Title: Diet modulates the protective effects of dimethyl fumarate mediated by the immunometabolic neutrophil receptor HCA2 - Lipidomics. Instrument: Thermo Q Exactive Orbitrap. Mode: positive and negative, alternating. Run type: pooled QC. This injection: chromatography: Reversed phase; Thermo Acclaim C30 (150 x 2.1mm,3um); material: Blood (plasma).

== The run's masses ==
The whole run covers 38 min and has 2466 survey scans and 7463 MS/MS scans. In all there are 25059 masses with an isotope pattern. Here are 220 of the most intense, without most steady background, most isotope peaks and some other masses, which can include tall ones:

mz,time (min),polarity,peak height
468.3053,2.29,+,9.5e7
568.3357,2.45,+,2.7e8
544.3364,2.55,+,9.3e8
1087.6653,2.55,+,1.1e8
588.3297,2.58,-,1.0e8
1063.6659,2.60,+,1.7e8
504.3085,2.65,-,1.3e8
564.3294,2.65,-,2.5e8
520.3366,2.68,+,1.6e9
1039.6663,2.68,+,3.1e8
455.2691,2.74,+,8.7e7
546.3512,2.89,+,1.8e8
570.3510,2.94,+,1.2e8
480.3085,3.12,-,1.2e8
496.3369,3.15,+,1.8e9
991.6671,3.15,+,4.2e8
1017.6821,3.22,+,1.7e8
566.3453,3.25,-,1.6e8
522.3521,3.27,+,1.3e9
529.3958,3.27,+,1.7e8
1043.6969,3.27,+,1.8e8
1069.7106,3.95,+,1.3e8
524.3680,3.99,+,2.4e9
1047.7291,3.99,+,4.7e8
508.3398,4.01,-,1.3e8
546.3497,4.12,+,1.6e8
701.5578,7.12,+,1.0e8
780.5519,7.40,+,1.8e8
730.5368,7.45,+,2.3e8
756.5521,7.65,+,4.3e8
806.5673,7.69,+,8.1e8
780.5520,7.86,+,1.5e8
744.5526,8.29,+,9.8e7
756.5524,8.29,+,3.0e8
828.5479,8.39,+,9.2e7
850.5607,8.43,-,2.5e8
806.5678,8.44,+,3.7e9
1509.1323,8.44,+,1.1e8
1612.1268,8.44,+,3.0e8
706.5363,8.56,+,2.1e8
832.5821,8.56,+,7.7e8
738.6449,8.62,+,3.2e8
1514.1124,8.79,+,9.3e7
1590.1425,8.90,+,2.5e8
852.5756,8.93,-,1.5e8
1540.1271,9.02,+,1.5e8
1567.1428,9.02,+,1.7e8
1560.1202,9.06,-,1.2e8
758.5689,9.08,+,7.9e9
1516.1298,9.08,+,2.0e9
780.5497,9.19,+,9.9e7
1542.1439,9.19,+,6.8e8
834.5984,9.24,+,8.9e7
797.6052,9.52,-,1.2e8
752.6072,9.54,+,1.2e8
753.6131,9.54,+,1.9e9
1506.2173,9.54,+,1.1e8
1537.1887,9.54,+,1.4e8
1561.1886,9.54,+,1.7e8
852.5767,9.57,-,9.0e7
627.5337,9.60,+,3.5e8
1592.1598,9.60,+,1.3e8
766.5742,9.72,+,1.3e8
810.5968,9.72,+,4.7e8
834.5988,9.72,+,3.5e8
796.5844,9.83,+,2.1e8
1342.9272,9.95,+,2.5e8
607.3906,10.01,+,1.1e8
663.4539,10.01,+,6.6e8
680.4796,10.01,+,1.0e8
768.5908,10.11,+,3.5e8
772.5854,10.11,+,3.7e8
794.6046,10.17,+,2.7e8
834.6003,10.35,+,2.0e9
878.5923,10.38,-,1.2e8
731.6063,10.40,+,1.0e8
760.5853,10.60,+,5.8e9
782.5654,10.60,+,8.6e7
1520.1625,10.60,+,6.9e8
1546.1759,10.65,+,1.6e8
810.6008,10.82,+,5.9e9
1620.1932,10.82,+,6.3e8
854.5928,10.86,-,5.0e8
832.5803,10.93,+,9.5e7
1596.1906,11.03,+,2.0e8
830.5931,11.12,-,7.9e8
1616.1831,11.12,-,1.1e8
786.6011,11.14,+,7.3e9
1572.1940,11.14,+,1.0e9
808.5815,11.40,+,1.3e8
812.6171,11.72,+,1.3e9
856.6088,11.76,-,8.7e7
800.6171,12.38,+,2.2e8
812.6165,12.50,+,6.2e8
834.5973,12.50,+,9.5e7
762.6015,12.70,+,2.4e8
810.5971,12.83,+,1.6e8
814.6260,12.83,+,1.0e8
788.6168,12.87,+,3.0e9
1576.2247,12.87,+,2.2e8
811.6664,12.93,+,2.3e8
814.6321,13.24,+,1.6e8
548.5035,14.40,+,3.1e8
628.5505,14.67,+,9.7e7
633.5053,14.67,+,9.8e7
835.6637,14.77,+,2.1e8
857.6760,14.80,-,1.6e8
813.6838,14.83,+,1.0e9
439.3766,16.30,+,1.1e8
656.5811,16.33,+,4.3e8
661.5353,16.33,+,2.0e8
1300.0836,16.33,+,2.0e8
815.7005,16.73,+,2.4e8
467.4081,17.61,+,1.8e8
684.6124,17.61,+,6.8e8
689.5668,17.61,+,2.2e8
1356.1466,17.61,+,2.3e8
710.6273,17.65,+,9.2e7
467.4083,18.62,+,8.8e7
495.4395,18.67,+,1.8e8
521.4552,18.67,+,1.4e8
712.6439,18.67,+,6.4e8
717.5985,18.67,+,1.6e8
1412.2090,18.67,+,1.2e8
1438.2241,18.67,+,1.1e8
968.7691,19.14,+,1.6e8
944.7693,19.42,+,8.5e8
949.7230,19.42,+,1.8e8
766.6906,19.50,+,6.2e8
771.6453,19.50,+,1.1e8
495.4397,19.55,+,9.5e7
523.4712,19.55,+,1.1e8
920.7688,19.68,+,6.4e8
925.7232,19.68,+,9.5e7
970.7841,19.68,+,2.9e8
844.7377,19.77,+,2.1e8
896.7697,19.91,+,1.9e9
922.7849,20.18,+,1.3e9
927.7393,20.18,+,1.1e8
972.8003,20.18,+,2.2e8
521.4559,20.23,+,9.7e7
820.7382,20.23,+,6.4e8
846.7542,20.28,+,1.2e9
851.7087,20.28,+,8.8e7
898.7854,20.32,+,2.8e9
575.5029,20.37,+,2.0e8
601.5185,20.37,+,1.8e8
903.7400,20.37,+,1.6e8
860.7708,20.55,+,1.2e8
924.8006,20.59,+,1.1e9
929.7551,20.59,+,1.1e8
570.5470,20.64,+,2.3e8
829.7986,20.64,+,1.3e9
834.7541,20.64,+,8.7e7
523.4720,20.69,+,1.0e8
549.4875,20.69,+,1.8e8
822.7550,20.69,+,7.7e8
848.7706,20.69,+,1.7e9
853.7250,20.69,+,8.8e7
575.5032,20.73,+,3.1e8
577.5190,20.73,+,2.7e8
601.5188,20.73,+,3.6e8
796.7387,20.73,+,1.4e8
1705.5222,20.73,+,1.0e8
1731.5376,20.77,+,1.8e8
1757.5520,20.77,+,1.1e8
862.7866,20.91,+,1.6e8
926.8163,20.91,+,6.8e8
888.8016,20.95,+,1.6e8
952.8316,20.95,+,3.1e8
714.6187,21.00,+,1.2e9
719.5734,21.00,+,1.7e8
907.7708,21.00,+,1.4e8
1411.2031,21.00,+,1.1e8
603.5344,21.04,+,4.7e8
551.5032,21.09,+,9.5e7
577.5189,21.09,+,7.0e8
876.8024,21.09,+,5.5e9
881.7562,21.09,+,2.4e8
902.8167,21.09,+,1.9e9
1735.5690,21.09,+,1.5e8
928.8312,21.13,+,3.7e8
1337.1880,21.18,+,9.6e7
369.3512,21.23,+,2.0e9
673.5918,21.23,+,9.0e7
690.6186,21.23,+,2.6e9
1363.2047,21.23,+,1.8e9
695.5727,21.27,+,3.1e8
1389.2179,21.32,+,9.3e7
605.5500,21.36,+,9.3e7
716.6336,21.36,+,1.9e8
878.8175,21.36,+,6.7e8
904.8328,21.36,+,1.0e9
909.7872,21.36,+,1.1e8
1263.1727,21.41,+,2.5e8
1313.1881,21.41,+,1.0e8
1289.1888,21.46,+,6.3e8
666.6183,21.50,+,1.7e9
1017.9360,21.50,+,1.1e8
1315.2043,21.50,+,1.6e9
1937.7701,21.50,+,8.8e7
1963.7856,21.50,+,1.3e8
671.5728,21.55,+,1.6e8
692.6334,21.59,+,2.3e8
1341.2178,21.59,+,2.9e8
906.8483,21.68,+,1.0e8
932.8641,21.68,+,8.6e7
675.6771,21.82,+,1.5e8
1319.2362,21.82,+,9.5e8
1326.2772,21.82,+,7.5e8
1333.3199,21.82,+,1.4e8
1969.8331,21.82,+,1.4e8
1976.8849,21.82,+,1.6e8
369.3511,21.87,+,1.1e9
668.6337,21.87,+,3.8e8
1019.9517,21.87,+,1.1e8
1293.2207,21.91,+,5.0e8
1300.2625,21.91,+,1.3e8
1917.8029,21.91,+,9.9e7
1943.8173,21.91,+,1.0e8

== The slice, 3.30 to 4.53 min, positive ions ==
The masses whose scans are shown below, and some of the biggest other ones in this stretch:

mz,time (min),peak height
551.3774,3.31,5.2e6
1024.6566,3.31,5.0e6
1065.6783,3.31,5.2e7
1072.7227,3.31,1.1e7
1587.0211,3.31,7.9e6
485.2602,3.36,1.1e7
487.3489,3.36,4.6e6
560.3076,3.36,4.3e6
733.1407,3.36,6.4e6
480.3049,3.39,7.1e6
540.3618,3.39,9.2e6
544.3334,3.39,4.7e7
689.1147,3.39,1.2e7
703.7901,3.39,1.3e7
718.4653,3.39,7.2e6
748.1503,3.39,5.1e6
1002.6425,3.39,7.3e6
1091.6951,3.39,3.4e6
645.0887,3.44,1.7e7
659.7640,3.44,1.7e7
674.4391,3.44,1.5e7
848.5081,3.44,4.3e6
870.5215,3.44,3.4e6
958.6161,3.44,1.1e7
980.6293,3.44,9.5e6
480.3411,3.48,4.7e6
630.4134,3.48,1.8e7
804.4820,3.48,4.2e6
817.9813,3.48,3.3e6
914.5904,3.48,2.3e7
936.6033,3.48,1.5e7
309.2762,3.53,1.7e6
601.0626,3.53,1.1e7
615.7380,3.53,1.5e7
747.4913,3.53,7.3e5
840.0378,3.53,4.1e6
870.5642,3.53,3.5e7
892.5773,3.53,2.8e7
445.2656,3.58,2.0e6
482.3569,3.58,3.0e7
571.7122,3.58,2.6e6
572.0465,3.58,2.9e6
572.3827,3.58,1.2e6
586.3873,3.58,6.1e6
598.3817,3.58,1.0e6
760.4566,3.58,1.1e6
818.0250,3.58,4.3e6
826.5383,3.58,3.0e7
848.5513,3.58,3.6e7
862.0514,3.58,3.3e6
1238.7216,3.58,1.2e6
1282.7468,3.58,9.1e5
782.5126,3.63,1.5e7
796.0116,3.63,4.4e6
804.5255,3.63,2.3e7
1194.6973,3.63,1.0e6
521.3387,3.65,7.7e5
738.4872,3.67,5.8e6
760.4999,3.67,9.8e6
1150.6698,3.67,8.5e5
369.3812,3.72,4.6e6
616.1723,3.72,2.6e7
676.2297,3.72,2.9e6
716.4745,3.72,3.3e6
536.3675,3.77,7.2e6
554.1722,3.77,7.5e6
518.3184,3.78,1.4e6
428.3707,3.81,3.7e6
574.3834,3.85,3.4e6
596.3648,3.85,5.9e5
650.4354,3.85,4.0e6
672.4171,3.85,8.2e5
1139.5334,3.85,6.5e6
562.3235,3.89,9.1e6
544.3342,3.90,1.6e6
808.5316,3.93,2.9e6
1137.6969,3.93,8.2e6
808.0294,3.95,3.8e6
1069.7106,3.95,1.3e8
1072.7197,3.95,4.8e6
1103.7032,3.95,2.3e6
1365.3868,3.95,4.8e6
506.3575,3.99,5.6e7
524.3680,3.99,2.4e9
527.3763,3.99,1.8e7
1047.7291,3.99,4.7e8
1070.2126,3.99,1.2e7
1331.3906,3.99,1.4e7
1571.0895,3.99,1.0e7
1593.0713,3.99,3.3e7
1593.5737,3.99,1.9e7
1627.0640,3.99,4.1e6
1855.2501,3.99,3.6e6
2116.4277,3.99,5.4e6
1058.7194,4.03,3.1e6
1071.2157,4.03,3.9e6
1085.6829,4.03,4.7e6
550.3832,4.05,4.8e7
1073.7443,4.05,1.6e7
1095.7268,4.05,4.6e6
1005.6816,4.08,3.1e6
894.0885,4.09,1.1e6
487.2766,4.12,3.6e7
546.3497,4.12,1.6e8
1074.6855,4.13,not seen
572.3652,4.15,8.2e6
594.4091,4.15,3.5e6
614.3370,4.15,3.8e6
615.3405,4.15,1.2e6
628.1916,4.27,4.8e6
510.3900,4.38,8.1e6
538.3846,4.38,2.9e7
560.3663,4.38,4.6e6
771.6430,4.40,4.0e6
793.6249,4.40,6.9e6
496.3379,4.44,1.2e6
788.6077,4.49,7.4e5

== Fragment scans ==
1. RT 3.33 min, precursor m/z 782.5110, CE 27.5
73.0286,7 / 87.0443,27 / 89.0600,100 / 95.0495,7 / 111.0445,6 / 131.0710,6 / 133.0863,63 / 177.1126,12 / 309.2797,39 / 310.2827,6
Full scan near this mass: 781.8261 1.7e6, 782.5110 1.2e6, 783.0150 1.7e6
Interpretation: Small ions: 89.0600 C4H9O2+, 87.0443 C4H7O2+, 73.0286 C3H5O2+. Often a marker: 89.0600 (polyethylene glycol unit); isomers are possible. No confident formula. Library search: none.

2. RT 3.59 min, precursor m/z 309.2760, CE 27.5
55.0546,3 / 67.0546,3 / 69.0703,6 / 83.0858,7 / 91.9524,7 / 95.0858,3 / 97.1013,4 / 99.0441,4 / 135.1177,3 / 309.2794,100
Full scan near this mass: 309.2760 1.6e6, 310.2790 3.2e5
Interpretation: Fragment formulas: 97.1013 C7H13+, 83.0858 C6H11+, 69.0703 C5H9+. Ion formula C20H37O2+; adduct and structure open.
Chance of each structure for C20H36O2 [M+H]+: 1-oxacyclohenicos-11-en-2-one, O=C1CCCCCCCCC=CCCCCCCCCCO1: 12%; other: 88%

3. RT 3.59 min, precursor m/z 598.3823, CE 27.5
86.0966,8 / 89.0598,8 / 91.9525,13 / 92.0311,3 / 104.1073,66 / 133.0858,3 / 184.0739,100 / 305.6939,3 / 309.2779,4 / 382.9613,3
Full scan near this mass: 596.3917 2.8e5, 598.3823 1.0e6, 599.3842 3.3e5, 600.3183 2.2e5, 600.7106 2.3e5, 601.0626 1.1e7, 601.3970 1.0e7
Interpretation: A weak lead: LPC 24:5, C32H56NO7P, [M+H]+. This scan alone may not settle the call.

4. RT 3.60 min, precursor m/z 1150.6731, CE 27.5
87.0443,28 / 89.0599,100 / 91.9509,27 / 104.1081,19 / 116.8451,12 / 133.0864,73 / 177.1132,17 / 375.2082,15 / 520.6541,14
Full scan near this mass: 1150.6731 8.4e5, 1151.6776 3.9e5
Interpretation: Small ions: 104.1081 C5H14NO+, 89.0599 C4H9O2+, 87.0443 C4H7O2+. Often a marker: 104.1081 (choline), 89.0599 (polyethylene glycol unit); isomers are possible. No confident formula. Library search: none.

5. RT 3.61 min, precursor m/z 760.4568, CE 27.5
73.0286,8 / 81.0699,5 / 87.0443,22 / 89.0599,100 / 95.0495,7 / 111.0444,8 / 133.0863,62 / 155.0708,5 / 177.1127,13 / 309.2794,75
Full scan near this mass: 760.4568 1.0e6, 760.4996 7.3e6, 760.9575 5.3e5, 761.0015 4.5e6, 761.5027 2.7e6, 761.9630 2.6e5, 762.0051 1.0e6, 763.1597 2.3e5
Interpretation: Small ions: 89.0599 C4H9O2+, 87.0443 C4H7O2+, 73.0286 C3H5O2+. Often a marker: 89.0599 (polyethylene glycol unit); isomers are possible. No confident formula. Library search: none. The spectrum may be mixed.

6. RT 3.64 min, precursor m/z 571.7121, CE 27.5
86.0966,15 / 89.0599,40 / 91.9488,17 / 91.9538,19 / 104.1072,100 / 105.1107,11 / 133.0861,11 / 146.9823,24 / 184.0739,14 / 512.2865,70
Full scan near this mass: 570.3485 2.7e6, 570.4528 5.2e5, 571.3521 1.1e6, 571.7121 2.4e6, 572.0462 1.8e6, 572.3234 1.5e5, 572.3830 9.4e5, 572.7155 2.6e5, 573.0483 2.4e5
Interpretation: Small ions: 104.1072 C5H14NO+, 89.0599 C4H9O2+, 86.0966 C5H12N+. Often a marker: 104.1072 (choline), 89.0599 (polyethylene glycol unit); isomers are possible. No confident formula. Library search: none. The spectrum may be mixed.

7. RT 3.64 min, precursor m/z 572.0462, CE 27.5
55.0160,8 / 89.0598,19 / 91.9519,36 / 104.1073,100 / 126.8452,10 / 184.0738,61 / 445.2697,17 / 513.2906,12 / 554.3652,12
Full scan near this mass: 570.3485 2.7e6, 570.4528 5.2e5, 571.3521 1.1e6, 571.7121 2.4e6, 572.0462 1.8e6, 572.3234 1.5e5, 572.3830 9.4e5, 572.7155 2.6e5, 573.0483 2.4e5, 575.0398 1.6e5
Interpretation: Small ions: 104.1073 C5H14NO+, 89.0598 C4H9O2+. Often a marker: 104.1073 (choline), 89.0598 (polyethylene glycol unit); isomers are possible. No confident formula. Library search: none. The spectrum may be mixed.

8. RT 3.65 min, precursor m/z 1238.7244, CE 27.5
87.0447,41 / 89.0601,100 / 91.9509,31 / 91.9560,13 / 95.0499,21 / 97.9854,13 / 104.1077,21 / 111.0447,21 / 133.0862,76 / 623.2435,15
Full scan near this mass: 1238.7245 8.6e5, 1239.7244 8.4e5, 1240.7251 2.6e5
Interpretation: Small ions: 104.1077 C5H14NO+, 89.0601 C4H9O2+, 87.0447 C4H7O2+. Often a marker: 104.1077 (choline), 89.0601 (polyethylene glycol unit); isomers are possible. No confident formula. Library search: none.

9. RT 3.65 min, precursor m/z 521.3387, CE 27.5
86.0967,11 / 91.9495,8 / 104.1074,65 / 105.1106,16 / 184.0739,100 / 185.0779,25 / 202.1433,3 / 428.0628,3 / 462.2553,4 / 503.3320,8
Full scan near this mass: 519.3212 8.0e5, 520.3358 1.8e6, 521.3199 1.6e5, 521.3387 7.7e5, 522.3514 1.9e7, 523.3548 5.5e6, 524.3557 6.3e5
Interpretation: Small ions: 104.1074 C5H14NO+, 86.0967 C5H12N+. Often a marker: 104.1074 (choline); isomers are possible. No confident formula. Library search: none.

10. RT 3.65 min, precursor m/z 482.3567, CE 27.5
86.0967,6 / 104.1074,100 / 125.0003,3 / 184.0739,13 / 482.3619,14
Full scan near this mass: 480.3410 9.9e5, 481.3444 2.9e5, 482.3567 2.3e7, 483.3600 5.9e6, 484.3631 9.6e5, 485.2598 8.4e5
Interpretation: A weak lead: LPC O-16:0, C24H52NO6P, [M+H]+. This ion alone may not settle the call.

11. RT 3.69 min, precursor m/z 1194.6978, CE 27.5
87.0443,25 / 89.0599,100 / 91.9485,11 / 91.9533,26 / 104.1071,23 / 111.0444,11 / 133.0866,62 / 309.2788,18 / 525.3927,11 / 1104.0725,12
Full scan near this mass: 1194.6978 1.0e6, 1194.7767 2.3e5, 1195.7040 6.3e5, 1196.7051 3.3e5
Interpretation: Small ions: 104.1071 C5H14NO+, 89.0599 C4H9O2+, 87.0443 C4H7O2+. Often a marker: 104.1071 (choline), 89.0599 (polyethylene glycol unit); isomers are possible. No confident formula. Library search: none.

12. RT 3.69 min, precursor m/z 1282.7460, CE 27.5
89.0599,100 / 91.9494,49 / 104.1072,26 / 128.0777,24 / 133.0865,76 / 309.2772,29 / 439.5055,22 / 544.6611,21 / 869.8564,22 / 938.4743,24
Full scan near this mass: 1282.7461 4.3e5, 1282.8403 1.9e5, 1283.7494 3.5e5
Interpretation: Small ions: 104.1072 C5H14NO+, 89.0599 C4H9O2+. Often a marker: 104.1072 (choline), 89.0599 (polyethylene glycol unit); isomers are possible. No confident formula. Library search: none.

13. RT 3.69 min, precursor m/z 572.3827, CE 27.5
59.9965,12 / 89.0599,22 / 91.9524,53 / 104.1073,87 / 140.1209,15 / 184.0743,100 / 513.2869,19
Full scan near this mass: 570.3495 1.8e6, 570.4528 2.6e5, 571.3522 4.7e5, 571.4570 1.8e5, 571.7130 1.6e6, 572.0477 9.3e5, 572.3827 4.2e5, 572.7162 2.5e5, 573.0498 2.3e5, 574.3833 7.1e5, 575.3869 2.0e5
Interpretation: Small ions: 104.1073 C5H14NO+, 89.0599 C4H9O2+. Often a marker: 104.1073 (choline), 89.0599 (polyethylene glycol unit); isomers are possible. No confident formula. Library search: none. The spectrum may be mixed.

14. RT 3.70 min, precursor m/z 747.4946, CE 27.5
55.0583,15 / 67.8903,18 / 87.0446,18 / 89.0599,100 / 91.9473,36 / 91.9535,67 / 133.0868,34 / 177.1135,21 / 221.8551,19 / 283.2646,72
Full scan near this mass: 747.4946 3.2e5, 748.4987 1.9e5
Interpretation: Small ions: 89.0599 C4H9O2+, 87.0446 C4H7O2+. Often a marker: 89.0599 (polyethylene glycol unit); isomers are possible. No confident formula. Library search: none.

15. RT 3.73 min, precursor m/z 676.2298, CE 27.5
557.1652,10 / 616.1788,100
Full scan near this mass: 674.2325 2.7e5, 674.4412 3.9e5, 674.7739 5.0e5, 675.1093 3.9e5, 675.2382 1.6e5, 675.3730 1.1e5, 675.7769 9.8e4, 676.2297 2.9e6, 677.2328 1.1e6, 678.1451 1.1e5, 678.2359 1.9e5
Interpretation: Ranked ion formulas (unconfirmed): C36H39NO10P+, score 0.23. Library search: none.

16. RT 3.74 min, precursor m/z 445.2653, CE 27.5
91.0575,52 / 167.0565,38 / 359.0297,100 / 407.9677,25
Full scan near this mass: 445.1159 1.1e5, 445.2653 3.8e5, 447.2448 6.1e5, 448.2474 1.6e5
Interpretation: Best ion formula, uncertain: C20H37N4O7+. The call may need more than this one scan. Some main peaks are unassigned, so the spectrum may be mixed.

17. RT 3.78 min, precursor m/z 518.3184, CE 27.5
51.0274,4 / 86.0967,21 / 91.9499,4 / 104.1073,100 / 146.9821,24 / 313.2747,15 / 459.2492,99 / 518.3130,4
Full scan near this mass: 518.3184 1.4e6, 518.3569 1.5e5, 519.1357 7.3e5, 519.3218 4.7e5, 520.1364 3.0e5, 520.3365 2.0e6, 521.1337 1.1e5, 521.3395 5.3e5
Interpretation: LPC 16:0, C24H50NO7P, [M+Na]+ (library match). Branching and the place of the chain on the backbone are not determined. (lysophosphatidylcholine)

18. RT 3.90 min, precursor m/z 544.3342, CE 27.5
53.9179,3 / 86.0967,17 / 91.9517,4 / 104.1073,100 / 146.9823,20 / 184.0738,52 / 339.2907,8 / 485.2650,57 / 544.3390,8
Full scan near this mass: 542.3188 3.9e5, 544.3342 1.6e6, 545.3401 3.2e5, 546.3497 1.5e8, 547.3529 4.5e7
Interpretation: Peaks explained: 485.2650 C23H43NaO7P+, 339.2907 C21H39O3+, 146.9823 C2H5NaO4P+, 104.1073 C5H14NO+, 86.0967 C5H12N+. Level 3: C26H52NO7P | [M+Na]+ | LPC 18:1 or isomer. Double-bond position and branching are not determined. Compound class: lysophosphatidylcholine.

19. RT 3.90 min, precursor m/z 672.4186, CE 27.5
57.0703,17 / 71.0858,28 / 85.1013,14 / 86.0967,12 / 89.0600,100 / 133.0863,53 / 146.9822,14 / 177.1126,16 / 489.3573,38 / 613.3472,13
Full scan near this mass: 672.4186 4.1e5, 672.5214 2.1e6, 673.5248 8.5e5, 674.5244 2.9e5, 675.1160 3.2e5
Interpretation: Assigned ions: 146.9822 C2H5NaO4P+, 85.1013 C6H13+, 71.0858 C5H11+, 57.0703 C4H9+. A weak lead: PC 25:1;O, C33H64NO9P, [M+Na]+. The spectrum may be mixed.

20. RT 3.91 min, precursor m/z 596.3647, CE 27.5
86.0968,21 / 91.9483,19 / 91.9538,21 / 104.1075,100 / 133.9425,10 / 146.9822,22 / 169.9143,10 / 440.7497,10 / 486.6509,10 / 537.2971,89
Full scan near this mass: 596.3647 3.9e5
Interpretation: Assigned ions: 537.2971 C27H47NaO7P+, 146.9822 C2H5NaO4P+, 104.1075 C5H14NO+, 86.0968 C5H12N+. A weak lead: LPC 22:3, C30H56NO7P, [M+Na]+.

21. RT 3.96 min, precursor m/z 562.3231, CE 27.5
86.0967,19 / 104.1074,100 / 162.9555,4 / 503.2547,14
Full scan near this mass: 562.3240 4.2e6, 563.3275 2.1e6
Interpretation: Losses from the precursor: C3H9N to 503.2547. Peaks explained: 503.2547 C23H45KO7P+, 104.1074 C5H14NO+, 86.0967 C5H12N+. A weak lead: LPC 18:0, C26H54NO7P, [M+K]+.

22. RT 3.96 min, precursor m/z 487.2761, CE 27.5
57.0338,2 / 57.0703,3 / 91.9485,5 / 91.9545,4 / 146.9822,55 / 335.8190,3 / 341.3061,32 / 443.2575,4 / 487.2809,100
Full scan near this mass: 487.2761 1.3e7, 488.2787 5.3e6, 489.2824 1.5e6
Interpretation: Likely formula C23H45O7P ([M+Na]+, ion C23H45NaO7P+). Likely class: Glycerophospholipids.
Chance of each structure for C23H45O7P [M+Na]+: CCCCCCCCCCCCCCCCCC(=O)OCC(O)COP1(=O)OCCO1 (in silico): 19%; other: 81%

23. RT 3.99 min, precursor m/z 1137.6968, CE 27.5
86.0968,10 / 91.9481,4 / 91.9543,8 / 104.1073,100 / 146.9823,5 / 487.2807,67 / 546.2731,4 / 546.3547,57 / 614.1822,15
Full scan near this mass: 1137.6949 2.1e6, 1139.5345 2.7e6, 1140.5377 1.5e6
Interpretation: Small ions: 104.1073 C5H14NO+, 86.0968 C5H12N+. Often a marker: 104.1073 (choline); isomers are possible. No confident formula. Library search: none.

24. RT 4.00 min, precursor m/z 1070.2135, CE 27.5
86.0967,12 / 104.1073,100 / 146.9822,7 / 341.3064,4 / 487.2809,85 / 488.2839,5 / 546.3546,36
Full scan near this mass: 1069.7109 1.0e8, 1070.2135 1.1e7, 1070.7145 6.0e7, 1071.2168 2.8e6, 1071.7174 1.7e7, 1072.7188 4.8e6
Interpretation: Small ions: 104.1073 C5H14NO+, 86.0967 C5H12N+. Often a marker: 104.1073 (choline); isomers are possible. No confident formula. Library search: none.

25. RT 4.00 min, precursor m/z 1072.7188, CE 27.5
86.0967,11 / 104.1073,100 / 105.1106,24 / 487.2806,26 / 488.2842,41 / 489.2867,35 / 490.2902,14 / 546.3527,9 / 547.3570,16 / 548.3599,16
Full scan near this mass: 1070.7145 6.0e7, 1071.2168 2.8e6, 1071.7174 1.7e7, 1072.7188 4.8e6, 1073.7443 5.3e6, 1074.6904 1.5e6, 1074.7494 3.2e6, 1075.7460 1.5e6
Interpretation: Small ions: 104.1073 C5H14NO+, 86.0967 C5H12N+. Often a marker: 104.1073 (choline); isomers are possible. No confident formula. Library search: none.

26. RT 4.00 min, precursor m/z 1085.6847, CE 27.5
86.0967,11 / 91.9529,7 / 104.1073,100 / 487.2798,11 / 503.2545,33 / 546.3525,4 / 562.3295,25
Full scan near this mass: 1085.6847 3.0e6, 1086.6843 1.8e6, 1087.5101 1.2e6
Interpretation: Best ion formula, uncertain: C52H108KN2O14P2+. This ion alone may not settle the call.

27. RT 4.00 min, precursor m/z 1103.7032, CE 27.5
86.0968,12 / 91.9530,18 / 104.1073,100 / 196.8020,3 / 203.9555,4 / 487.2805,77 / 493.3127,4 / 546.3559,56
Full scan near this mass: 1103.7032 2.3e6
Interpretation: Small ions: 104.1073 C5H14NO+, 86.0968 C5H12N+. Often a marker: 104.1073 (choline); isomers are possible. No confident formula. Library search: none.

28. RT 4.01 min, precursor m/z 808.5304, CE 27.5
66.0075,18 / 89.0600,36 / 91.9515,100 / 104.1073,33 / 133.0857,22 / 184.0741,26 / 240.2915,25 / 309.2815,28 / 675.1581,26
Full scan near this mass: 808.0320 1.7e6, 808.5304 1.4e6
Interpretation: Small ions: 104.1073 C5H14NO+, 89.0600 C4H9O2+. Often a marker: 104.1073 (choline), 89.0600 (polyethylene glycol unit); isomers are possible. No confident formula. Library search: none. The spectrum may be mixed.

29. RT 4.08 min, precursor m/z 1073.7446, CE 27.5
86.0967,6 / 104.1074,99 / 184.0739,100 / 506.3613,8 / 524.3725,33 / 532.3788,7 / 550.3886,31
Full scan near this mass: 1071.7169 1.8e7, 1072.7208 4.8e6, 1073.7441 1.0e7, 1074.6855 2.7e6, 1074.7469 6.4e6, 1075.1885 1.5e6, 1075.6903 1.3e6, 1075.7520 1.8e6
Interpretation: Small ions: 104.1074 C5H14NO+, 86.0967 C5H12N+. Often a marker: 104.1074 (choline); isomers are possible. No confident formula. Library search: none.

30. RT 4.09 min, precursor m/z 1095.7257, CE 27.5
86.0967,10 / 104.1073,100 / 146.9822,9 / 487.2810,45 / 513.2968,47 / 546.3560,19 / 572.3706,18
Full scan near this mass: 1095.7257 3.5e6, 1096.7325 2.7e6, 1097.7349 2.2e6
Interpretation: Small ions: 104.1073 C5H14NO+, 86.0967 C5H12N+. Often a marker: 104.1073 (choline); isomers are possible. No confident formula. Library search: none.

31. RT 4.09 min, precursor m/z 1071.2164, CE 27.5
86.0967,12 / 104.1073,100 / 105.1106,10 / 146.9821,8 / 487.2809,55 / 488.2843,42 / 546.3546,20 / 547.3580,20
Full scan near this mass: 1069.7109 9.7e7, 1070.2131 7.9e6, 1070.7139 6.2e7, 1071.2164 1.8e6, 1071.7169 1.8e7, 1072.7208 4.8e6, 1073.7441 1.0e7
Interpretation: Small ions: 104.1073 C5H14NO+, 86.0967 C5H12N+. Often a marker: 104.1073 (choline); isomers are possible. No confident formula. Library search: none.

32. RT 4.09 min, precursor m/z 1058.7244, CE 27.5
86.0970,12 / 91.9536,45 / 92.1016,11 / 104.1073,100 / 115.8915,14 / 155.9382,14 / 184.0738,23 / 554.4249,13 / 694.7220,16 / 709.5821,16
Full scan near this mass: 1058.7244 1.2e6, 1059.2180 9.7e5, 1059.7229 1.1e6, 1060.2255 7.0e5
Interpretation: Small ions: 104.1073 C5H14NO+, 86.0970 C5H12N+. Often a marker: 104.1073 (choline); isomers are possible. No confident formula. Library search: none.

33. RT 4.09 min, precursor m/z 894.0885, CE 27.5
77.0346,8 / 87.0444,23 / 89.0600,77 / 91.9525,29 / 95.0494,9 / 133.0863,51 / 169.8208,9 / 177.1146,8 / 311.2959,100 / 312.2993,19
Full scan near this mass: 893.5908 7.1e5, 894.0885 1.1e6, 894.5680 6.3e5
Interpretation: Small ions: 89.0600 C4H9O2+, 87.0444 C4H7O2+. Often a marker: 89.0600 (polyethylene glycol unit); isomers are possible. No confident formula. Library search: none. The spectrum may be mixed.

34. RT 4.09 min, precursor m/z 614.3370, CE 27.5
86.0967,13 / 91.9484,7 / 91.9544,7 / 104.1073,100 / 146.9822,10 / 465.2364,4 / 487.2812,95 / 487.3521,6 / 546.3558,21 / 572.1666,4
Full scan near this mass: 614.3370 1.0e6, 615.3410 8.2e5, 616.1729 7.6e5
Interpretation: Small ions: 104.1073 C5H14NO+, 86.0967 C5H12N+. Often a marker: 104.1073 (choline); isomers are possible. No confident formula. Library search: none.

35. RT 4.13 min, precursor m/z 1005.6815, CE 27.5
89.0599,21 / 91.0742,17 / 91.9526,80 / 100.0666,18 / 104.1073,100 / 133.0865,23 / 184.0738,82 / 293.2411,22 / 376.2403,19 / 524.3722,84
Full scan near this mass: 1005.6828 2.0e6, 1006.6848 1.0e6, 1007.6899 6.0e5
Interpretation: Small ions: 104.1073 C5H14NO+, 89.0599 C4H9O2+. Often a marker: 104.1073 (choline), 89.0599 (polyethylene glycol unit); isomers are possible. No confident formula. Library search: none.

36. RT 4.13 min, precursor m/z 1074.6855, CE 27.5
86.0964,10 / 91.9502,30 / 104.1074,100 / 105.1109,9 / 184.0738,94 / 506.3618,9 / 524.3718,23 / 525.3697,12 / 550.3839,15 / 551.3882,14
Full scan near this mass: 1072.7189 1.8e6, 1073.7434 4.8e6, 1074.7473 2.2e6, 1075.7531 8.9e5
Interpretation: Small ions: 104.1074 C5H14NO+, 86.0964 C5H12N+. Often a marker: 104.1074 (choline); isomers are possible. No confident formula. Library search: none.

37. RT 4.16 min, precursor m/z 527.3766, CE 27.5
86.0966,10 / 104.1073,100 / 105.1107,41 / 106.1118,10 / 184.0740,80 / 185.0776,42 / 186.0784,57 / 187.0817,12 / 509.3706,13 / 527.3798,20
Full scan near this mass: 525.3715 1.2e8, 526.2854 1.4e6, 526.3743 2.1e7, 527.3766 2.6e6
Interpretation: Losses from the precursor: H2O to 509.3706. Small ions: 104.1073 C5H14NO+, 86.0966 C5H12N+. Often a marker: 104.1073 (choline); isomers are possible. No confident formula. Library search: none.

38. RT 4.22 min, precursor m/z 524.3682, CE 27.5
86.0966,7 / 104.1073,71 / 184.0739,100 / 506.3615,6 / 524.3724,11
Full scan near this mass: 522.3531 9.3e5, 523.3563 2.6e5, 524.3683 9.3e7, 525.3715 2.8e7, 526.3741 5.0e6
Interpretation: [M+H]+ of LPC 18:0, C26H54NO7P (rule-based lipid annotation).

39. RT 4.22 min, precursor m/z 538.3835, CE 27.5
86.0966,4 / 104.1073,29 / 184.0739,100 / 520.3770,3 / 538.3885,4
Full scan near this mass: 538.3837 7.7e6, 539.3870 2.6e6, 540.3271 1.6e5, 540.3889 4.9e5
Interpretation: Fragment formulas: 184.0739 C5H15NO4P+, 104.1073 C5H14NO+. Fragments are those of a lysophosphatidylcholine. Mass fits LPC 19:0, C27H56NO7P, as [M+H]+. Branching and the place of the chain on the backbone are not determined.

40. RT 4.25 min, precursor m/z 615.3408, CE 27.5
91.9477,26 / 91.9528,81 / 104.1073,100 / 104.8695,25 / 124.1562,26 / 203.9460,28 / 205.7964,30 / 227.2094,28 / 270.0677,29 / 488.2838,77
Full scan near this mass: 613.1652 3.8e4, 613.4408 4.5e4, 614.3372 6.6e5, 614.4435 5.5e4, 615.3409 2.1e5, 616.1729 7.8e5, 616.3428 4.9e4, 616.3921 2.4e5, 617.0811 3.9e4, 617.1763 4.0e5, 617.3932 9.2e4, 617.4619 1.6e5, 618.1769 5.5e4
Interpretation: Best ion formula, uncertain: C30H57KO8P+. This ion alone may not settle the call. Some main peaks are unassigned, so the spectrum may be mixed.

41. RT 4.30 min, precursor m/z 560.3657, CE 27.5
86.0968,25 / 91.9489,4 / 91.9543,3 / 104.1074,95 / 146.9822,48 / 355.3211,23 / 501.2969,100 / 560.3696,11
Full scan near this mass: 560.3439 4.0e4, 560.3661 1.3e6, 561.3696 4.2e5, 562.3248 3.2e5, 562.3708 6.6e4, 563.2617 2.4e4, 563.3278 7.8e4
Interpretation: Elutes with scan 39, and together they fit one molecule, C27H56NO7P, as [M+H]+ there and [M+Na]+ here. Losses from the precursor: C3H9N to 501.2969. Fragment formulas: 501.2969 C24H47NaO7P+, 104.1074 C5H14NO+. Likely the lipid LPC 19:0 (C27H56NO7P, [M+Na]+).

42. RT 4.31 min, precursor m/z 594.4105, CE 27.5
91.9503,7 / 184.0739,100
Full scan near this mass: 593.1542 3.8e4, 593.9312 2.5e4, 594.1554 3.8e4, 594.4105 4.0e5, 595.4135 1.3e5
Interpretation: Likely formula C30H60NO8P ([M+H]+, ion C30H61NO8P+). Likely class: Glycerophospholipids. This scan alone may not settle the call.

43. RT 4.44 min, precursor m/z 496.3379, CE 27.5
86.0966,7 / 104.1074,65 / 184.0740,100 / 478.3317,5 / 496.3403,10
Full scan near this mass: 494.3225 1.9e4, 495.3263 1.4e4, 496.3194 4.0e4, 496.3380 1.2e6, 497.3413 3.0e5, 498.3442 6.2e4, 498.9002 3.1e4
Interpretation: lysophosphatidylcholine; LPC 16:0; C24H50NO7P; [M+H]+. The spectrum gives chain length, not branching or attachment site.

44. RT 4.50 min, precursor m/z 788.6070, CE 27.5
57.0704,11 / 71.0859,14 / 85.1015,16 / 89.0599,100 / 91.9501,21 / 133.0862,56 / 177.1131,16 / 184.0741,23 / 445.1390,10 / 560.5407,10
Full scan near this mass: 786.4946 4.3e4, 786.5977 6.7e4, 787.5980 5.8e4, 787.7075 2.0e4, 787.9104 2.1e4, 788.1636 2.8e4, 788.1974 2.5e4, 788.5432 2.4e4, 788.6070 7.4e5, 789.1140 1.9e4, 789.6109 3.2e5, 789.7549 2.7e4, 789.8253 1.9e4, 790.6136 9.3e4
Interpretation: Assigned ions: 177.1131 C8H17O4+, 133.0862 C6H13O3+, 89.0599 C4H9O2+. Tentatively CCCCCCCCCCCCCCCCOCCOCCOCCOCCOCCOCCOCCOCCOCCOCCOCCOCCO or a related isomer (C40H82O13, [M+NH4]+). Likely class: Organooxygen compounds.

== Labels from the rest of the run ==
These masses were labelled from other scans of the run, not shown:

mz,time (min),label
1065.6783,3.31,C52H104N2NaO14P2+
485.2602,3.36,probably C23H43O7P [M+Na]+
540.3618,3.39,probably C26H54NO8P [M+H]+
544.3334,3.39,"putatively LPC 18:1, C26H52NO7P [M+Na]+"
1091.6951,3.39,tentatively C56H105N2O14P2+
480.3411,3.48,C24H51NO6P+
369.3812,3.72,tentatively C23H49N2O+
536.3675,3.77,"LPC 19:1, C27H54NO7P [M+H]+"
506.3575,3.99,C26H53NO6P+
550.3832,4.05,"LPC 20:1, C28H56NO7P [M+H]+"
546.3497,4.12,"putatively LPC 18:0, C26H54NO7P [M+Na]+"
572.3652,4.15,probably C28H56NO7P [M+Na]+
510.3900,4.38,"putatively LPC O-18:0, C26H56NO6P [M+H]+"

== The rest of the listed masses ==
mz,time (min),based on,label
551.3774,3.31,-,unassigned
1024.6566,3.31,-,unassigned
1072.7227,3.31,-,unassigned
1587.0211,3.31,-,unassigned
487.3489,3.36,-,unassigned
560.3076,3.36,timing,probably [M+K]+ of the molecule that gives 544.3334 (putatively LPC 18:1)
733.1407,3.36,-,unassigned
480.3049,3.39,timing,probably [M+NH4]+ of the molecule that gives 485.2602 (C23H43O7P)
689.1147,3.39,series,"probably a PEG-type polymer or detergent, one of a series 44.026 Da apart in neutral mass"
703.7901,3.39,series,"probably a PEG-type polymer or detergent, one of a series 44.026 Da apart in neutral mass"
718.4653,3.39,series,"probably a PEG-type polymer or detergent, one of a series 44.026 Da apart in neutral mass"
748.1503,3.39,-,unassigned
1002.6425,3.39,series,"probably a PEG-type polymer or detergent, one of a series 44.026 Da apart in neutral mass"
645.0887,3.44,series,"probably a PEG-type polymer or detergent, one of a series 44.026 Da apart in neutral mass"
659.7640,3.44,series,"probably a PEG-type polymer or detergent, one of a series 44.026 Da apart in neutral mass"
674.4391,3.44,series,"probably a PEG-type polymer or detergent, one of a series 44.026 Da apart in neutral mass"
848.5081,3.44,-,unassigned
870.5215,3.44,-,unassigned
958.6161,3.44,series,"probably a PEG-type polymer or detergent, one of a series 44.026 Da apart in neutral mass"
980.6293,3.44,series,"probably a PEG-type polymer or detergent, one of a series 44.026 Da apart in neutral mass"
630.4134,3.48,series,"probably a PEG-type polymer or detergent, one of a series 44.026 Da apart in neutral mass"
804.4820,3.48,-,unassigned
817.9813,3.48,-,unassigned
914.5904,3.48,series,"probably a PEG-type polymer or detergent, one of a series 44.026 Da apart in neutral mass"
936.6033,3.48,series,"probably a PEG-type polymer or detergent, one of a series 44.026 Da apart in neutral mass"
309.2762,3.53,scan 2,C20H37O2+
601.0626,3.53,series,"probably a PEG-type polymer or detergent, one of a series 44.026 Da apart in neutral mass"
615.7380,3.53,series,"probably a PEG-type polymer or detergent, one of a series 44.026 Da apart in neutral mass"
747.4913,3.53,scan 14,unassigned
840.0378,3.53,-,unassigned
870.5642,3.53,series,"probably a PEG-type polymer or detergent, one of a series 44.026 Da apart in neutral mass"
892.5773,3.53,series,"probably a PEG-type polymer or detergent, one of a series 44.026 Da apart in neutral mass"
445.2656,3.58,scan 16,tentatively C20H37N4O7+ (the spectrum may be mixed)
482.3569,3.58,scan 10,"tentatively LPC O-16:0, C24H52NO6P [M+H]+"
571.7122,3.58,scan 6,unassigned
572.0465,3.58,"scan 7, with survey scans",probably an isotope peak of 571.7122
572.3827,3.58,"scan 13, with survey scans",probably an isotope peak of 571.7122
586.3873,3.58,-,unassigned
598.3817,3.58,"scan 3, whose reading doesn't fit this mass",unassigned
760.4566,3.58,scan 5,unassigned
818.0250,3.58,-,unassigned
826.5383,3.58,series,"probably a PEG-type polymer or detergent, one of a series 44.026 Da apart in neutral mass"
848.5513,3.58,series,"probably a PEG-type polymer or detergent, one of a series 44.026 Da apart in neutral mass"
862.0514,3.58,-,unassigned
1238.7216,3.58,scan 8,unassigned
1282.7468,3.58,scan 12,unassigned
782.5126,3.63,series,"probably a PEG-type polymer or detergent, one of a series 44.026 Da apart in neutral mass"
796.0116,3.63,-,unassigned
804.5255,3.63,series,"probably a PEG-type polymer or detergent, one of a series 44.026 Da apart in neutral mass"
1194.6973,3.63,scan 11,unassigned
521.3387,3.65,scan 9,unassigned
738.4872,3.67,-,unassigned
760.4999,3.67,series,"probably a PEG-type polymer or detergent, one of a series 44.026 Da apart in neutral mass"
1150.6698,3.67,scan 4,unassigned
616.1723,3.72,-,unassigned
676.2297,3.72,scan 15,unassigned
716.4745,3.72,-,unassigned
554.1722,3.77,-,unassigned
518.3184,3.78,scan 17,"putatively LPC 16:0, C24H50NO7P [M+Na]+"
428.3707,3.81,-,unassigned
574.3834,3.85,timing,probably [M+H]+ of the molecule that gives 596.3648 (tentatively LPC 22:3)
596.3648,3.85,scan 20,"tentatively LPC 22:3, C30H56NO7P [M+Na]+"
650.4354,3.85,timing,probably [M+H]+ of the molecule that gives 672.4171 (tentatively PC 25:1;O)
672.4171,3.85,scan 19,"tentatively PC 25:1;O, C33H64NO9P [M+Na]+ (the spectrum may be mixed)"
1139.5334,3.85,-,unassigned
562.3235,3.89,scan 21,"tentatively LPC 18:0, C26H54NO7P [M+K]+"
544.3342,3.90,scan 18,"tentatively LPC 18:1 or an isomer, C26H52NO7P [M+Na]+"
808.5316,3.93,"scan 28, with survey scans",probably an isotope peak of 808.0294
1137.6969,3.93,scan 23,unassigned
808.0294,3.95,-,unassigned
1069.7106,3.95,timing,probably [2M+Na]+ of the molecule that gives 524.3680 (LPC 18:0)
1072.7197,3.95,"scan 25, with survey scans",probably an isotope peak of 1069.7106
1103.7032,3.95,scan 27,unassigned
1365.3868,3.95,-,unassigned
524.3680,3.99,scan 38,"LPC 18:0, C26H54NO7P [M+H]+"
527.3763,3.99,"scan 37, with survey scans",probably an isotope peak of 524.3680
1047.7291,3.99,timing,probably [2M+H]+ of the molecule that gives 524.3680 (LPC 18:0)
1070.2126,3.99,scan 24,unassigned
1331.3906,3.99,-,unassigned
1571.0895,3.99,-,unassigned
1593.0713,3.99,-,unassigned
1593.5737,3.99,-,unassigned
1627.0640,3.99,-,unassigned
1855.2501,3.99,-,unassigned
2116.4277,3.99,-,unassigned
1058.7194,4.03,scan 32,unassigned
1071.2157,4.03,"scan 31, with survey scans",probably an isotope peak of 1070.2126
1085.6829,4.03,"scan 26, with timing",probably [2M+K]+ of the molecule that gives 524.3680 (LPC 18:0)
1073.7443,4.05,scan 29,unassigned
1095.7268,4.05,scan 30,unassigned
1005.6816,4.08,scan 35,unassigned
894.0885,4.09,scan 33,unassigned
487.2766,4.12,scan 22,probably C23H45O7P [M+Na]+
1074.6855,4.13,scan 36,unassigned
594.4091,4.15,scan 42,probably C30H60NO8P [M+H]+
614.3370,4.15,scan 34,unassigned
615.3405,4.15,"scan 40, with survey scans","probably an isotope peak of 614.3370, and not the ion that its scan alone suggests"
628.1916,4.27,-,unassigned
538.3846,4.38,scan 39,"LPC 19:0, C27H56NO7P [M+H]+"
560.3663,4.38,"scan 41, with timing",probably [M+Na]+ of the molecule that gives 538.3846 (LPC 19:0)
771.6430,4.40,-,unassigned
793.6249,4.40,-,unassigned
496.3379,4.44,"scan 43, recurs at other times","LPC 16:0, C24H50NO7P [M+H]+ (perhaps background, or a peak's tail)"
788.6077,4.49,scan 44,"tentatively CCCCCCCCCCCCCCCCOCCOCCOCCOCCOCCOCCOCCOCCOCCOCCOCCOCCO or an isomer, C40H82O13 [M+NH4]+, usually a lab contaminant"

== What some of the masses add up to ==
- At 3.36 min, 2 masses probably come from one molecule, C23H43O7P: 485.2602 [M+Na]+ and 480.3049 [M+NH4]+.
- At 3.39 min, 2 masses probably come from one molecule, putatively LPC 18:1 (C26H52NO7P): 544.3334 [M+Na]+ and 560.3076 [M+K]+.
- At 3.85 min, 2 masses probably come from one molecule, tentatively PC 25:1;O (C33H64NO9P): 672.4171 [M+Na]+ and 650.4354 [M+H]+.
- At 3.85 min, 2 masses probably come from one molecule, tentatively LPC 22:3 (C30H56NO7P): 596.3648 [M+Na]+ and 574.3834 [M+H]+.
- At 3.99 min, 4 masses probably come from one molecule, LPC 18:0 (C26H54NO7P): 524.3680 [M+H]+, 1047.7291 [2M+H]+, 1069.7106 [2M+Na]+ and 1085.6829 [2M+K]+.
- At 4.38 min, 2 masses probably come from one molecule, LPC 19:0 (C27H56NO7P): 538.3846 [M+H]+ and 560.3663 [M+Na]+.